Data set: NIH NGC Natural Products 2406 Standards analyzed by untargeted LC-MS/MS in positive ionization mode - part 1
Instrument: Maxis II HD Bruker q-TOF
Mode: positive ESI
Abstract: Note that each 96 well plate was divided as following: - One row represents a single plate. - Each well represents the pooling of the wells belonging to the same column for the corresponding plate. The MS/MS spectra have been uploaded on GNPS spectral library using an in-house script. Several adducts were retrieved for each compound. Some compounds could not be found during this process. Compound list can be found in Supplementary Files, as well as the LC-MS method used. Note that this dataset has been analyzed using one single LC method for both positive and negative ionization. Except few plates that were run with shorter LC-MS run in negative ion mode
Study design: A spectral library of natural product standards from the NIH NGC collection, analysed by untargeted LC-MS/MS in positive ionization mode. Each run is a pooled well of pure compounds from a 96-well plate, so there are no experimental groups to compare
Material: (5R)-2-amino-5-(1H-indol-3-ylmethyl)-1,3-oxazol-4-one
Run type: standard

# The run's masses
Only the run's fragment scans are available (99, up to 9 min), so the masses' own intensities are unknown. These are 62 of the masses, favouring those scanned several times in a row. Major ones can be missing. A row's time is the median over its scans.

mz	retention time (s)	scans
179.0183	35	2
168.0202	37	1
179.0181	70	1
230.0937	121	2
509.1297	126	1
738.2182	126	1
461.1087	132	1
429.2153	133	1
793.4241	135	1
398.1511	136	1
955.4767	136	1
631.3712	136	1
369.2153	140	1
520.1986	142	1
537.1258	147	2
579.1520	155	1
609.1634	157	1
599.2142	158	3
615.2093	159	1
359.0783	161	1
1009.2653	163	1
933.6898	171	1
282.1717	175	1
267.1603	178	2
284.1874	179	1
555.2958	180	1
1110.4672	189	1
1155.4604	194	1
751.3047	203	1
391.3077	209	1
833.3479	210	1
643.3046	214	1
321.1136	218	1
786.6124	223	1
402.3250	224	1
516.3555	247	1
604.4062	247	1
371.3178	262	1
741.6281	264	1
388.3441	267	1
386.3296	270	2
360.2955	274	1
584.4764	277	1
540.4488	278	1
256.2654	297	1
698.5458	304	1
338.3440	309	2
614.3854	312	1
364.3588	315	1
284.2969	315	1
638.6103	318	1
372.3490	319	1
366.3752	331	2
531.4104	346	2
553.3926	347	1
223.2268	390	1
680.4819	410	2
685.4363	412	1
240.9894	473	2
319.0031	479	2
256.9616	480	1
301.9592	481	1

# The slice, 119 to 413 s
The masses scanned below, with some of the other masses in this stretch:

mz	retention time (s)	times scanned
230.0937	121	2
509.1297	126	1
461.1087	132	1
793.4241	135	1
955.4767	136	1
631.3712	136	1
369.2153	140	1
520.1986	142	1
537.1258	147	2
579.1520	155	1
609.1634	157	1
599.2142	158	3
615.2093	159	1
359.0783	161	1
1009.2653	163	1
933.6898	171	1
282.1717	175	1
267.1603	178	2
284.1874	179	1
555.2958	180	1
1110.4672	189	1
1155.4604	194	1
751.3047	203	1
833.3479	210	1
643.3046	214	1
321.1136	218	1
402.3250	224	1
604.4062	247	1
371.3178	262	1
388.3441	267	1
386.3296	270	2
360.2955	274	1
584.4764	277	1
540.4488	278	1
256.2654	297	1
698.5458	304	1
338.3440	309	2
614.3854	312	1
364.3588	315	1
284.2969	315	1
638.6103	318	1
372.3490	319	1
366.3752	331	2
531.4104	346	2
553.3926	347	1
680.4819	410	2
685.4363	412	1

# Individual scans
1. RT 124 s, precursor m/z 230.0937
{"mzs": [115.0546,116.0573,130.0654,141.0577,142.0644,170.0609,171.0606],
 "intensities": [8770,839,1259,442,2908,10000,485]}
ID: Ion C12H12N3O2+, likely [M+H]+ of C12H11N3O2; structure open. Confidence 0.72.
Peak assignments: 115.0546 C9H7+; 130.0654 C9H8N+; 142.0644 C10H8N+ (C2H4N2O2 lost); 170.0609 C11H8NO+ (CH4N2O lost)
Chance of each structure for C12H11N3O2 [M+H]+: 2-amino-5-(1H-indol-3-ylmethyl)-1,3-oxazol-4-ol, Nc1nc(O)c(Cc2c[nH]c3ccccc23)o1, p=0.41; [(E)-(2-hydroxynaphthalen-1-yl)methylideneamino]urea, NC(=O)NN=Cc1c(O)ccc2ccccc12, p=0.04; something else, p=0.55

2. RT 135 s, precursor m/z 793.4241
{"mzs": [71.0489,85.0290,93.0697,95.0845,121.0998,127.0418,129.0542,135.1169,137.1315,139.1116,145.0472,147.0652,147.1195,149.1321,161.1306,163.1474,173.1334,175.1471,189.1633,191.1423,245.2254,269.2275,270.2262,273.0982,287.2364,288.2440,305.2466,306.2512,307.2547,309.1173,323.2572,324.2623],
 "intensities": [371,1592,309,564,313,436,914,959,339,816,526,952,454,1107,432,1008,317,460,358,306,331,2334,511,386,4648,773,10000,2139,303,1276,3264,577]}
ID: Likely CC1OC(OC2C(CO)OC(OC3CCC4(C)C5CCC(C)(C(CO)OC6OC(CO)C(O)C(O)C6O)CC5=CCC4C3(C)C)C(O)C2O)C(O)C(O)C1O or a close isomer (C38H64O17, [M+H]+). Confidence 0.89.
Peak assignments: 85.0290 C4H5O2+; 95.0845 C7H11+; 129.0542 C6H9O3+; 135.1169 C10H15+; 139.1116 C9H15O+; 147.0652 C6H11O4+; 149.1321 C11H17+; 163.1474 C12H19+; 175.1471 C13H19+; 269.2275 C20H29+; 287.2364 C20H31O+; 305.2466 C20H33O2+; 309.1173 C12H21O9+; 323.2572 C20H35O3+

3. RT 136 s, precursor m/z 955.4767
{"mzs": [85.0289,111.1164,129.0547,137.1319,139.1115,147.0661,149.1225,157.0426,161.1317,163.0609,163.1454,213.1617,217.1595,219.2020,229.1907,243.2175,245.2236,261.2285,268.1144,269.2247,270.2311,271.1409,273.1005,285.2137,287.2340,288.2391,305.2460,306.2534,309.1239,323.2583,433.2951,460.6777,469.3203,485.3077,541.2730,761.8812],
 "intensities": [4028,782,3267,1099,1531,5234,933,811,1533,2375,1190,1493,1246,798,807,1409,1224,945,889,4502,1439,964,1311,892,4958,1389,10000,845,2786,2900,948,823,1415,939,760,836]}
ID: Ion C44H75O22+, likely [M+H]+ of C44H74O22; structure open. Confidence 0.74.
Peak assignments: 85.0289 C4H5O2+; 111.1164 C8H15+; 129.0547 C6H9O3+; 137.1319 C10H17+; 139.1115 C9H15O+; 147.0661 C6H11O4+; 161.1317 C12H17+; 163.0609 C6H11O5+; 213.1617 C16H21+; 217.1595 C15H21O+; 245.2236 C18H29+; 269.2247 C20H29+; 271.1409 C10H23O8+; 287.2340 C20H31O+; 305.2460 C20H33O2+; 309.1239 C23H17O+; 323.2583 C20H35O3+; 433.2951 C26H41O5+; 469.3203 C26H45O7+
Chance of each structure for C44H74O22 [M+H]+: CC1OC(OC2C(CO)OC(OC3CCC4(C)C5CCC(C)(C(CO)OC6OC(COC7OC(CO)C(O)C(O)C7O)C(O)C(O)C6O)CC5=CCC4C3(C)C)C(O)C2O)C(O)C(O)C1O (in silico), p=0.09; CC1OC(OC2C(CO)OC(OC3CCC4(C)C5CCC(C)(C(CO)OC6OC(CO)C(O)C(O)C6O)CC5=CCC4C3(C)C)C(O)C2OC2OC(CO)C(O)C(O)C2O)C(O)C(O)C1O (in silico), p=0.05; CC1OC(OC2C(COC3OC(CO)C(O)C(O)C3O)OC(OC3CCC4(C)C5CCC(C)(C(CO)OC6OC(CO)C(O)C(O)C6O)CC5=CCC4C3(C)C)C(O)C2O)C(O)C(O)C1O (in silico), p=0.03; something else, p=0.83

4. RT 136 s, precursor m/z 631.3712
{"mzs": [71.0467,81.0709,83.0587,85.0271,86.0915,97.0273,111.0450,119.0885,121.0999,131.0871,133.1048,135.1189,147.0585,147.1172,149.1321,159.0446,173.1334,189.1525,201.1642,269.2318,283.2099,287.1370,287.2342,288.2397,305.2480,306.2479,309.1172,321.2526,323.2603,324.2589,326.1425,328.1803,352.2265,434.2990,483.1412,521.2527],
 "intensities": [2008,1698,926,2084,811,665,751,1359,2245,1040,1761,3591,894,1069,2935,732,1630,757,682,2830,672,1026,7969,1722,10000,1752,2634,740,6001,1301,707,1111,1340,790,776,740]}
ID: Ion formula C32H55O12+; adduct and structure open. Confidence 0.90.
Peak assignments: 81.0709 C6H9+; 85.0271 C4H5O2+; 97.0273 C5H5O2+; 111.0450 C6H7O2+; 121.0999 C9H13+; 131.0871 C10H11+; 147.1172 C11H15+; 149.1321 C11H17+; 159.0446 C10H7O2+; 173.1334 C13H17+; 201.1642 C15H21+; 287.1370 C10H23O9+; 287.2342 C20H31O+; 305.2480 C20H33O2+; 309.1172 C12H21O9+; 323.2603 C20H35O3+

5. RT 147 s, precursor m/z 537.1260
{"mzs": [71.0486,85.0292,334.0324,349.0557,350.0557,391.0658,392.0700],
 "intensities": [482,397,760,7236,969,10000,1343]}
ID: Ion C24H25O14+, likely [M+H]+ of C24H24O14; structure open. Confidence 0.98. Class: Flavonoids.
Peak assignments: 71.0486 C4H7O+; 349.0557 C16H13O9+; 391.0658 C18H15O10+
Chance of each structure for C24H24O14 [M+H]+: COc1cc(O)c2c(=O)c(OC3OC(C)C(O)C(O)C3O)c(-c3cc(O)c(O)c(O)c3)oc2c1OC(C)=O, p=0.43; something else, p=0.57

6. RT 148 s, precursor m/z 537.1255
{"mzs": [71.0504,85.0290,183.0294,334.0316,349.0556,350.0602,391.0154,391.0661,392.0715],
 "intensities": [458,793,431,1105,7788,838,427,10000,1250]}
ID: [M+H]+ of C24H24O14; a weak lead is COc1cc(O)c2c(=O)c(OC3OC(C)C(O)C(O)C3O)c(-c3cc(O)c(O)c(O)c3)oc2c1OC(C)=O or something close to it. Confidence 0.52. Class: Flavonoids.
Peak assignments: 71.0504 C4H7O+; 85.0290 C4H5O2+; 183.0294 C8H7O5+; 349.0556 C16H13O9+; 391.0154 C13H11O14+; 391.0661 C18H15O10+
Chance of each structure for C24H24O14 [M+H]+: COc1cc(O)c2c(=O)c(OC3OC(C)C(O)C(O)C3O)c(-c3cc(O)c(O)c(O)c3)oc2c1OC(C)=O, p=0.43; something else, p=0.57

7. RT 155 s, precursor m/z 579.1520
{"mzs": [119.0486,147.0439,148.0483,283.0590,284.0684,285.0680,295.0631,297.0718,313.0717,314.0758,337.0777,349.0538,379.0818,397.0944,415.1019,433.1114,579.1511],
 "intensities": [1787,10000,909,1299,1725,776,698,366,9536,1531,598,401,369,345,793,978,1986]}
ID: Ion C30H27O12+, likely [M+H]+ of C30H26O12; structure open. Confidence 0.97. Class: Flavonoids.
Peak assignments: 119.0486 C8H7O+; 147.0439 C9H7O2+; 283.0590 C16H11O5+; 313.0717 C17H13O6+; 337.0777 C12H17O11+; 349.0538 C16H13O9+; 415.1019 C21H19O9+; 579.1511 precursor
Chance of each structure for C30H26O12 [M+H]+: Vitexin 2''-O-p-coumarate, O=C(C=Cc1ccc(O)cc1)OC1C(c2c(O)cc(O)c3c(=O)cc(-c4ccc(O)cc4)oc23)OC(CO)C(O)C1O, p=0.32; O=C(C=Cc1ccc(O)cc1)OCC1OC(c2c(O)cc(O)c3c(=O)cc(-c4ccc(O)cc4)oc23)C(O)C(O)C1O (in silico), p=0.14; something else, p=0.54

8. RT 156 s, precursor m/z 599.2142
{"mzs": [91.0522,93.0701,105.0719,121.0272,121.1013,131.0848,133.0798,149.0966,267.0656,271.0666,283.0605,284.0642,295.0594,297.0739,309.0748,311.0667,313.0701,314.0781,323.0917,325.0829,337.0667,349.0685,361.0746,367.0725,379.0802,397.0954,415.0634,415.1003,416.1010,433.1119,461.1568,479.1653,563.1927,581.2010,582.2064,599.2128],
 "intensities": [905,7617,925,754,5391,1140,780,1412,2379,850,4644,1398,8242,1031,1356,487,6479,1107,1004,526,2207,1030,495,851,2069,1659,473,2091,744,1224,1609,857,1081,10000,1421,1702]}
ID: Ion C31H35O12+, likely [M+H]+ of C31H34O12; structure open. Confidence 0.93. Class: Flavonoids.
Peak assignments: 93.0701 C7H9+; 121.0272 C7H5O2+; 121.1013 C9H13+; 131.0848 C10H11+; 149.0966 C10H13O+; 267.0656 C16H11O4+; 271.0666 C8H15O10+; 283.0605 C16H11O5+; 295.0594 C17H11O5+; 297.0739 C17H13O5+; 309.0748 C18H13O5+; 311.0667 C21H11O3+; 313.0701 C17H13O6+; 323.0917 C19H15O5+; 325.0829 C22H13O3+; 337.0667 C19H13O6+; 349.0685 C20H13O6+; 379.0802 C21H15O7+; 397.0954 C21H17O8+; 415.0634 C20H15O10+; 415.1003 C21H19O9+; 433.1119 C21H21O10+; 461.1568 C27H25O7+; 479.1653 C27H27O8+; 563.1927 C31H31O10+ (2 H2O lost); 581.2010 C31H33O11+ (H2O lost); 599.2128 precursor

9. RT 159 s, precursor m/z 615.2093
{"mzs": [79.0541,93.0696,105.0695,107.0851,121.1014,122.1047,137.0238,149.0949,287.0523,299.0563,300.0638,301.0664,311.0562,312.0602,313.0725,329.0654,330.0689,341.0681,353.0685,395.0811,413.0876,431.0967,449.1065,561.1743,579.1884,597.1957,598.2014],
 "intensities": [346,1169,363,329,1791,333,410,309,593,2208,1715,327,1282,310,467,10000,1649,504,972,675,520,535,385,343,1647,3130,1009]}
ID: Ion C31H35O13+, likely [M+H]+ of C31H34O13; structure open. Confidence 0.97.
Peak assignments: 93.0696 C7H9+; 121.1014 C9H13+; 137.0238 C7H5O3+; 299.0563 C16H11O6+; 311.0562 C17H11O6+; 313.0725 C17H13O6+; 329.0654 C17H13O7+; 395.0811 C14H19O13+; 413.0876 C21H17O9+; 431.0967 C21H19O10+; 579.1884 C31H31O11+ (2 H2O lost); 597.1957 C31H33O12+ (H2O lost)
Chance of each structure for C31H34O13 [M+H]+: C=CC(C)(O)CCC=C(C)C(=O)OCC1OC(c2c(O)cc(O)c3c(=O)cc(-c4ccc(O)c(O)c4)oc23)C(O)C(O)C1O (in silico), p=0.14; something else, p=0.86

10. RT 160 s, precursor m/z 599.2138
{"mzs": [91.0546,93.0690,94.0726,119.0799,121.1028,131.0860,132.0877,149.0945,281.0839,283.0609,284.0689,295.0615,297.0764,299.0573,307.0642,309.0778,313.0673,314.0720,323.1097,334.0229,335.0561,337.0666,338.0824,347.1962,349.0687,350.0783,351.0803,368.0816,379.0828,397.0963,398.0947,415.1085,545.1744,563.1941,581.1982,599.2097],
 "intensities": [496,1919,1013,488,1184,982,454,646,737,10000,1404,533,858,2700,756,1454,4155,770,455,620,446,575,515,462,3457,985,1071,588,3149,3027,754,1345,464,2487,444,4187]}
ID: Best ion formula, uncertain: C31H35O12+. Confidence 0.61.
Peak assignments: 91.0546 C7H7+; 93.0690 C7H9+; 121.1028 C9H13+; 131.0860 C10H11+; 149.0945 C10H13O+; 283.0609 C16H11O5+; 295.0615 C17H11O5+; 297.0764 C17H13O5+; 299.0573 C16H11O6+; 307.0642 C11H15O10+; 309.0778 C18H13O5+; 335.0561 C19H11O6+; 349.0687 C20H13O6+; 397.0963 C21H17O8+; 545.1744 C31H29O9+ (3 H2O lost); 563.1941 C31H31O10+ (2 H2O lost); 581.1982 C31H33O11+ (H2O lost); 599.2097 precursor
Chance of each structure for C31H34O12 [M+H]+: C=CC(C)(O)CCC=C(C)C(=O)OCC1OC(c2c(O)cc3oc(-c4ccc(O)cc4)cc(=O)c3c2O)C(O)C(O)C1O, p=0.39; C=CC(C)(O)CCC=C(C)C(=O)OCC1OC(c2c(O)cc(O)c3c(=O)cc(-c4ccc(O)cc4)oc23)C(O)C(O)C1O, p=0.11; something else, p=0.50

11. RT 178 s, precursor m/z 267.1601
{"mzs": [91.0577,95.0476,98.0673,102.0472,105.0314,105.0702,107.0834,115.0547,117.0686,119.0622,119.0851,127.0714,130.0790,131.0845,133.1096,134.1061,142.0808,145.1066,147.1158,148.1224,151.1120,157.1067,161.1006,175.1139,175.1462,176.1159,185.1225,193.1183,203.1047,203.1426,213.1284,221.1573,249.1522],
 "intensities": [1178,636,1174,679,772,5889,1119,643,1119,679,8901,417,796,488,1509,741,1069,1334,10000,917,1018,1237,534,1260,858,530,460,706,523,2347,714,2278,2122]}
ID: Ion formula C15H23O4+; adduct and structure open. Confidence 0.98.
Peak assignments: 95.0476 C6H7O+; 105.0702 C8H9+; 115.0547 C9H7+; 117.0686 C9H9+; 119.0851 C9H11+; 131.0845 C10H11+; 147.1158 C11H15+; 151.1120 C10H15O+; 175.1462 C13H19+ (C2H4O4 lost); 203.1047 C13H15O2+; 203.1426 C14H19O+ (CH2O2 + H2O lost); 213.1284 C15H17O+ (3 H2O lost)

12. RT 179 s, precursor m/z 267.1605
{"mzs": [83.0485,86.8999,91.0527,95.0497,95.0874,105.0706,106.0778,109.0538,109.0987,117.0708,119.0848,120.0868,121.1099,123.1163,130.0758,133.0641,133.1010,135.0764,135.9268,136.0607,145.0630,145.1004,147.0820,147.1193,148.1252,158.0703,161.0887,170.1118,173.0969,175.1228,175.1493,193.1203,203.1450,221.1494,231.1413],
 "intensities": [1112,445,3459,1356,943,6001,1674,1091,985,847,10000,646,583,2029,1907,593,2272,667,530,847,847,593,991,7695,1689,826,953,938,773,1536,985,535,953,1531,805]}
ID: Best ion formula, uncertain: C15H23O4+. Confidence 0.57.
Peak assignments: 83.0485 C5H7O+; 91.0527 C7H7+; 95.0497 C6H7O+; 95.0874 C7H11+; 105.0706 C8H9+; 117.0708 C9H9+; 119.0848 C9H11+; 123.1163 C9H15+; 133.0641 C9H9O+; 133.1010 C10H13+; 145.0630 C10H9O+; 145.1004 C11H13+; 147.0820 C10H11O+; 173.0969 C12H13O+; 175.1493 C13H19+ (C2H4O4 lost); 193.1203 C12H17O2+ (C3H6O2 lost); 203.1450 C14H19O+ (CH2O2 + H2O lost)

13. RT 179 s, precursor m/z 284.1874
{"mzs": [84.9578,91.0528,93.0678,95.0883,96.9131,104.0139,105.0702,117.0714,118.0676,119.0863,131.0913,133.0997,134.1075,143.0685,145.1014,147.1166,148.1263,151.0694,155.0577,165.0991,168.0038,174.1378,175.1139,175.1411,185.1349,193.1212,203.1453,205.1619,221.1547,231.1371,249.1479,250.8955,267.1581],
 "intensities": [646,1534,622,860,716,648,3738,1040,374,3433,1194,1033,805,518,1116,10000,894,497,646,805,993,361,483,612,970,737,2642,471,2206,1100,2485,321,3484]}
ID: Ion C15H26NO4+, likely [M+NH4]+ of C15H22O4; structure open. Confidence 0.97.
Peak assignments: 91.0528 C7H7+; 105.0702 C8H9+; 117.0714 C9H9+; 119.0863 C9H11+; 133.0997 C10H13+; 143.0685 C7H11O3+; 145.1014 C11H13+; 147.1166 C11H15+; 175.1139 C12H15O+; 193.1212 C12H17O2+ (C3H9NO2 lost); 203.1453 C14H19O+; 221.1547 C14H21O2+ (CH5NO2 lost); 231.1371 C15H19O2+ (2 H2O + NH3 lost); 249.1479 C15H21O3+ (H2O + NH3 lost); 267.1581 C15H23O4+ (NH3 lost)
Chance of each structure for C15H22O4 [M+NH4]+: CC1OC(=O)CCC2(C)CCC3C(C)C(=O)OC3C12, p=0.09; CC1=C2C3OC(=O)C(C)C3(O)CCC2(C)CCC1O, p=0.03; something else, p=0.88

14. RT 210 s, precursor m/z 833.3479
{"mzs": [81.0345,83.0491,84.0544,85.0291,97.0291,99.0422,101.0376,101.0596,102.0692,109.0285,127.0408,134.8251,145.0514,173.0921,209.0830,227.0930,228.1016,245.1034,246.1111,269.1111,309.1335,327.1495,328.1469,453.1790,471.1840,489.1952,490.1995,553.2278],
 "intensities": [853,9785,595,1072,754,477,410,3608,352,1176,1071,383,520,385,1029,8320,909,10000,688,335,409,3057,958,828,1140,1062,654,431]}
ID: Best ion formula, uncertain: C38H57O20+. Confidence 0.79.
Peak assignments: 81.0345 C5H5O+; 83.0491 C5H7O+; 85.0291 C4H5O2+; 97.0291 C5H5O2+; 101.0376 C8H5+; 101.0596 C5H9O2+; 109.0285 C6H5O2+; 127.0408 C6H7O3+; 145.0514 C6H9O4+; 209.0830 C11H13O4+; 227.0930 C11H15O5+; 245.1034 C11H17O6+; 309.1335 C16H21O6+; 471.1840 C22H31O11+; 489.1952 C22H33O12+

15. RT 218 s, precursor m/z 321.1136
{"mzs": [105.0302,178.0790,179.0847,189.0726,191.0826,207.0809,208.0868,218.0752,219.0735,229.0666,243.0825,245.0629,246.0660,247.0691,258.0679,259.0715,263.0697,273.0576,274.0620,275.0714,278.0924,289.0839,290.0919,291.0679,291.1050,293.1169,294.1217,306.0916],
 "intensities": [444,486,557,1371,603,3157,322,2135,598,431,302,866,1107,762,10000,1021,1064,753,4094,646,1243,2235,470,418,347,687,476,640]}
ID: Ion C20H17O4+, likely [M+H]+ of C20H16O4; structure open. Confidence 0.92.
Peak assignments: 179.0847 C14H11+; 207.0809 C15H11O+; 229.0666 C17H9O+ (C3H8O3 lost); 263.0697 C17H11O3+ (C3H6O lost); 275.0714 C18H11O3+ (C2H6O lost); 289.0839 C19H13O3+ (CH4O lost); 291.0679 C18H11O4+ (C2H6 lost); 293.1169 C19H17O3+ (CO lost)
Chance of each structure for C20H16O4 [M+H]+: Betulinan A, COC1=C(c2ccccc2)C(=O)C(OC)=C(c2ccccc2)C1=O, p=0.12; COC12OC1(OC)C1OC1c1c2c2ccccc2c2ccccc12, p=0.04; something else, p=0.84

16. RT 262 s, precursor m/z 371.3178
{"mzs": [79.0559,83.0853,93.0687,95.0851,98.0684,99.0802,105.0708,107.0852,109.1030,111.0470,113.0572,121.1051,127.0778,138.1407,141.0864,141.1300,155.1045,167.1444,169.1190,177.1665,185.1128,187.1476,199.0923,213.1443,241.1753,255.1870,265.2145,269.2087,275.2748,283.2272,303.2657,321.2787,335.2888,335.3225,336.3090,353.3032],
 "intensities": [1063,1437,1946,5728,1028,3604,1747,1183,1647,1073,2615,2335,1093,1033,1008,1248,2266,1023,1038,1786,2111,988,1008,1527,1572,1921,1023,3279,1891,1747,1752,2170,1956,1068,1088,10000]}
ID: Best ion formula, uncertain: C22H43O4+. Confidence 0.55.
Peak assignments: 79.0559 C6H7+; 83.0853 C6H11+; 93.0687 C7H9+; 95.0851 C7H11+; 99.0802 C6H11O+; 105.0708 C8H9+; 107.0852 C8H11+; 109.1030 C8H13+; 167.1444 C11H19O+; 187.1476 C14H19+; 269.2087 C16H29O3+; 275.2748 C20H35+; 283.2272 C17H31O3+ (C5H12O lost); 303.2657 C21H35O+; 321.2787 C21H37O2+; 353.3032 C22H41O3+ (H2O lost)

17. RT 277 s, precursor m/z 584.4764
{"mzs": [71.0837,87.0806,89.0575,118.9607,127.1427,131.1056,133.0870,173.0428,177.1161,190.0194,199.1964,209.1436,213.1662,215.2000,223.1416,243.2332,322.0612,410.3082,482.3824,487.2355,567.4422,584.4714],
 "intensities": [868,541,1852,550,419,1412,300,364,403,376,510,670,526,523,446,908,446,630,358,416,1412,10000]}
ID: Best ion formula, uncertain: C30H66NO9+. A better scan would help confirm this. Confidence 0.78.
Peak assignments: 71.0837 C5H11+; 87.0806 C5H11O+; 131.1056 C7H15O2+; 133.0870 C6H13O3+; 173.0428 C7H9O5+; 213.1662 C16H21+; 215.2000 C13H27O2+; 243.2332 C15H31O2+; 410.3082 C20H44NO7+; 482.3824 C28H52NO5+; 567.4422 C30H63O9+ (NH3 lost); 584.4714 precursor

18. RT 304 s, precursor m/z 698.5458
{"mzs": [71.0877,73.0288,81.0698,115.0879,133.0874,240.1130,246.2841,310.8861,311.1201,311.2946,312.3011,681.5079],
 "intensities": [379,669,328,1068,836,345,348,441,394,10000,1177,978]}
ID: [M+NH4]+ of C36H72O11; a weak lead is CCCCCCCCCCCCCCCCCC(=O)OCCOCCOCCOCCOCCOCCOCCOCCOCCO or something close to it. Confidence 0.69. Class: Fatty Acyls.
Peak assignments: 73.0288 C3H5O2+; 133.0874 C6H13O3+; 311.2946 C20H39O2+; 681.5079 C36H73O11+ (NH3 lost)

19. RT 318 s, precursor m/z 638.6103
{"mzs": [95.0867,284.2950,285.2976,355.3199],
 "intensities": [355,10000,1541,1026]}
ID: Best ion formula, uncertain: C40H80NO4+. Confidence 0.52.
Peak assignments: 284.2950 C18H38NO+; 355.3199 C22H43O3+

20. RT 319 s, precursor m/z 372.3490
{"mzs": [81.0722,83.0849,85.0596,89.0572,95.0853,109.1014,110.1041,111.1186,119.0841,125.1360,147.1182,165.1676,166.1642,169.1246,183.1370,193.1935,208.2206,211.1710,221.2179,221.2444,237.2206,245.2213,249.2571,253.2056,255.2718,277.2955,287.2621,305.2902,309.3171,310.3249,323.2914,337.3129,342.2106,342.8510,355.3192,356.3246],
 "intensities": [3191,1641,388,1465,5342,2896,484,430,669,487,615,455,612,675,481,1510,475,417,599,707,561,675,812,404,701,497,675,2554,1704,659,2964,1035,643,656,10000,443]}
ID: Likely 3-hexadecyl-4-methoxy-5-methyloxolan-2-one, CCCCCCCCCCCCCCCCC1C(=O)OC(C)C1OC or a close isomer (C22H42O3, [M+NH4]+). Confidence 0.87.
Peak assignments: 83.0849 C6H11+; 95.0853 C7H11+; 109.1014 C8H13+; 111.1186 C8H15+; 119.0841 C9H11+; 147.1182 C11H15+; 183.1370 C11H19O2+; 193.1935 C14H25+; 309.3171 C21H41O+ (CH5NO2 lost); 323.2914 C21H39O2+; 337.3129 C22H41O2+ (H2O + NH3 lost); 355.3192 C22H43O3+ (NH3 lost)
Chance of each structure for C22H42O3 [M+NH4]+: 3-hexadecyl-4-methoxy-5-methyloxolan-2-one, CCCCCCCCCCCCCCCCC1C(=O)OC(C)C1OC, p=0.43; something else, p=0.57

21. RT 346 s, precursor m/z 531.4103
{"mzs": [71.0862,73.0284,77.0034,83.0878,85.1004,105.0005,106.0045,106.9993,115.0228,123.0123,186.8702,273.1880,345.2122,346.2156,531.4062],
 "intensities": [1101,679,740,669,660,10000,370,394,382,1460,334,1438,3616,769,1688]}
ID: Ion C30H59O5S+, likely [M+H]+ of C30H58O5S; structure open. Confidence 0.97. Class: Carboxylic acids and derivatives.
Peak assignments: 71.0862 C5H11+; 73.0284 C3H5O2+; 85.1004 C6H13+; 105.0005 C3H5O2S+; 123.0123 C3H7O3S+; 345.2122 C18H33O4S+; 531.4062 precursor
Chance of each structure for C30H58O5S [M+H]+: Didodecyl 3,3'-sulphinylbispropionate, CCCCCCCCCCCCOC(=O)CC[S+]([O-])CCC(=O)OCCCCCCCCCCCC, p=0.44; CCCCCCCCCCCCOC(=O)CCSCCC(=O)OCCCCCCC(O)CCCCC, p=0.04; CCCCCCCCCCCCOC(=O)CCSCC(O)C(=O)OCCCCCCCCCCCC, p=0.03; CCCCCCCCCCCCOC(=O)CCSCCC(=O)OCCCCCCCCCCCCO (in silico), p=0.03; something else, p=0.46

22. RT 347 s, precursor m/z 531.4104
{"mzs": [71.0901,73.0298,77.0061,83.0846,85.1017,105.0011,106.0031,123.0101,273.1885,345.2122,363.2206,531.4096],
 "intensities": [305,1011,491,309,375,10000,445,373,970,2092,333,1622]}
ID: Ion C30H59O5S+, likely [M+H]+ of C30H58O5S; structure open. Confidence 0.97. Class: Carboxylic acids and derivatives.
Peak assignments: 73.0298 C3H5O2+; 77.0061 C2H5OS+; 105.0011 C3H5O2S+; 273.1885 C15H29O2S+; 345.2122 C18H33O4S+; 531.4096 precursor
Chance of each structure for C30H58O5S [M+H]+: Didodecyl 3,3'-sulphinylbispropionate, CCCCCCCCCCCCOC(=O)CC[S+]([O-])CCC(=O)OCCCCCCCCCCCC, p=0.44; CCCCCCCCCCCCOC(=O)CCSCCC(=O)OCCCCCCC(O)CCCCC, p=0.04; CCCCCCCCCCCCOC(=O)CCSCC(O)C(=O)OCCCCCCCCCCCC, p=0.03; CCCCCCCCCCCCOC(=O)CCSCCC(=O)OCCCCCCCCCCCCO (in silico), p=0.03; something else, p=0.46

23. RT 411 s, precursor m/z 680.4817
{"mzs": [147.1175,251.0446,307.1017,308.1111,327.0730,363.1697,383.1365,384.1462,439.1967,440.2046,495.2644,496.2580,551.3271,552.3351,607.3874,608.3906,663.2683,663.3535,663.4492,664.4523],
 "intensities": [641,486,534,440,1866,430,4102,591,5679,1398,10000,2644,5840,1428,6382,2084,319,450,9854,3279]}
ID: Ion formula C42H67NO4P+; adduct and structure open. Confidence 0.94.
Peak assignments: 147.1175 C11H15+; 251.0446 C12H12O4P+; 363.1697 C20H28O4P+; 383.1365 C22H24O4P+; 495.2644 C30H40O4P+; 496.2580 C29H39NO4P+; 551.3271 C34H48O4P+; 607.3874 C38H56O4P+ (C4H11N lost); 663.4492 C42H64O4P+ (NH3 lost)

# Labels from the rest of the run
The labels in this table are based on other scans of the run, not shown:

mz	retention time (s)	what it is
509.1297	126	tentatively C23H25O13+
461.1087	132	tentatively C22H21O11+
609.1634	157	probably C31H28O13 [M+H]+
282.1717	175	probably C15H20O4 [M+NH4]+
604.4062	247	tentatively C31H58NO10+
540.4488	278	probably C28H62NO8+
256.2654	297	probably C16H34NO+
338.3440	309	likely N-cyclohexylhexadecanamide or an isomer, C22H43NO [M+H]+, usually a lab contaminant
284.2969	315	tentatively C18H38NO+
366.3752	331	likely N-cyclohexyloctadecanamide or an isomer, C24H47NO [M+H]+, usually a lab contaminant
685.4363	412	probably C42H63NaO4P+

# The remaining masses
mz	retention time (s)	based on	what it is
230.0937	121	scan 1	probably C12H11N3O2 [M+H]+
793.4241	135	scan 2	likely CC1OC(OC2C(CO)OC(OC3CCC4(C)C5CCC(C)(C(CO)OC6OC(CO)C(O)C(O)C6O)CC5=CCC4C3(C)C)C(O)C2O)C(O)C(O)C1O or an isomer, C38H64O17 [M+H]+
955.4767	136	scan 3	probably C44H74O22 [M+H]+
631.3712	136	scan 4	C32H55O12+
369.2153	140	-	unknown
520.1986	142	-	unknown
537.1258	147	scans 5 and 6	tentatively COc1cc(O)c2c(=O)c(OC3OC(C)C(O)C(O)C3O)c(-c3cc(O)c(O)c(O)c3)oc2c1OC(C)=O or an isomer, C24H24O14 [M+H]+
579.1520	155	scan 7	probably C30H26O12 [M+H]+
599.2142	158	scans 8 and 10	probably C31H34O12 [M+H]+
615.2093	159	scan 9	probably C31H34O13 [M+H]+
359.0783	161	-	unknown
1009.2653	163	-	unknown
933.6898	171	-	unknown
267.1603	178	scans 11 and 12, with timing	probably [M+H]+ of the molecule that gives 284.1874 (C15H22O4)
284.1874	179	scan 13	probably C15H22O4 [M+NH4]+
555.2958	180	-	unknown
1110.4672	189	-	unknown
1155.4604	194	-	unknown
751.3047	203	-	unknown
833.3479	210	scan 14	tentatively C38H57O20+
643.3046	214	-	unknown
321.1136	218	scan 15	probably C20H16O4 [M+H]+
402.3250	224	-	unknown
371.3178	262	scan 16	tentatively C22H43O4+
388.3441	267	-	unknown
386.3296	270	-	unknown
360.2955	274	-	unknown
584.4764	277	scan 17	tentatively C30H66NO9+
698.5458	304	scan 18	tentatively CCCCCCCCCCCCCCCCCC(=O)OCCOCCOCCOCCOCCOCCOCCOCCOCCO or an isomer, C36H72O11 [M+NH4]+, usually a lab contaminant
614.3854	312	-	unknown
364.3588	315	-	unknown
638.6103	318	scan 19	tentatively C40H80NO4+
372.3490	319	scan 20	likely 3-hexadecyl-4-methoxy-5-methyloxolan-2-one or an isomer, C22H42O3 [M+NH4]+
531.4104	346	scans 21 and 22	probably C30H58O5S [M+H]+
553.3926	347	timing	probably [M+Na]+ of the molecule that gives 531.4104 (C30H58O5S)
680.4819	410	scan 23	C42H67NO4P+

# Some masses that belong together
- At 179 s, 2 masses probably come from one molecule, C15H22O4: 284.1874 [M+NH4]+ and 267.1603 [M+H]+.
- At 346 s, 2 masses probably come from one molecule, C30H58O5S: 531.4104 [M+H]+ and 553.3926 [M+Na]+.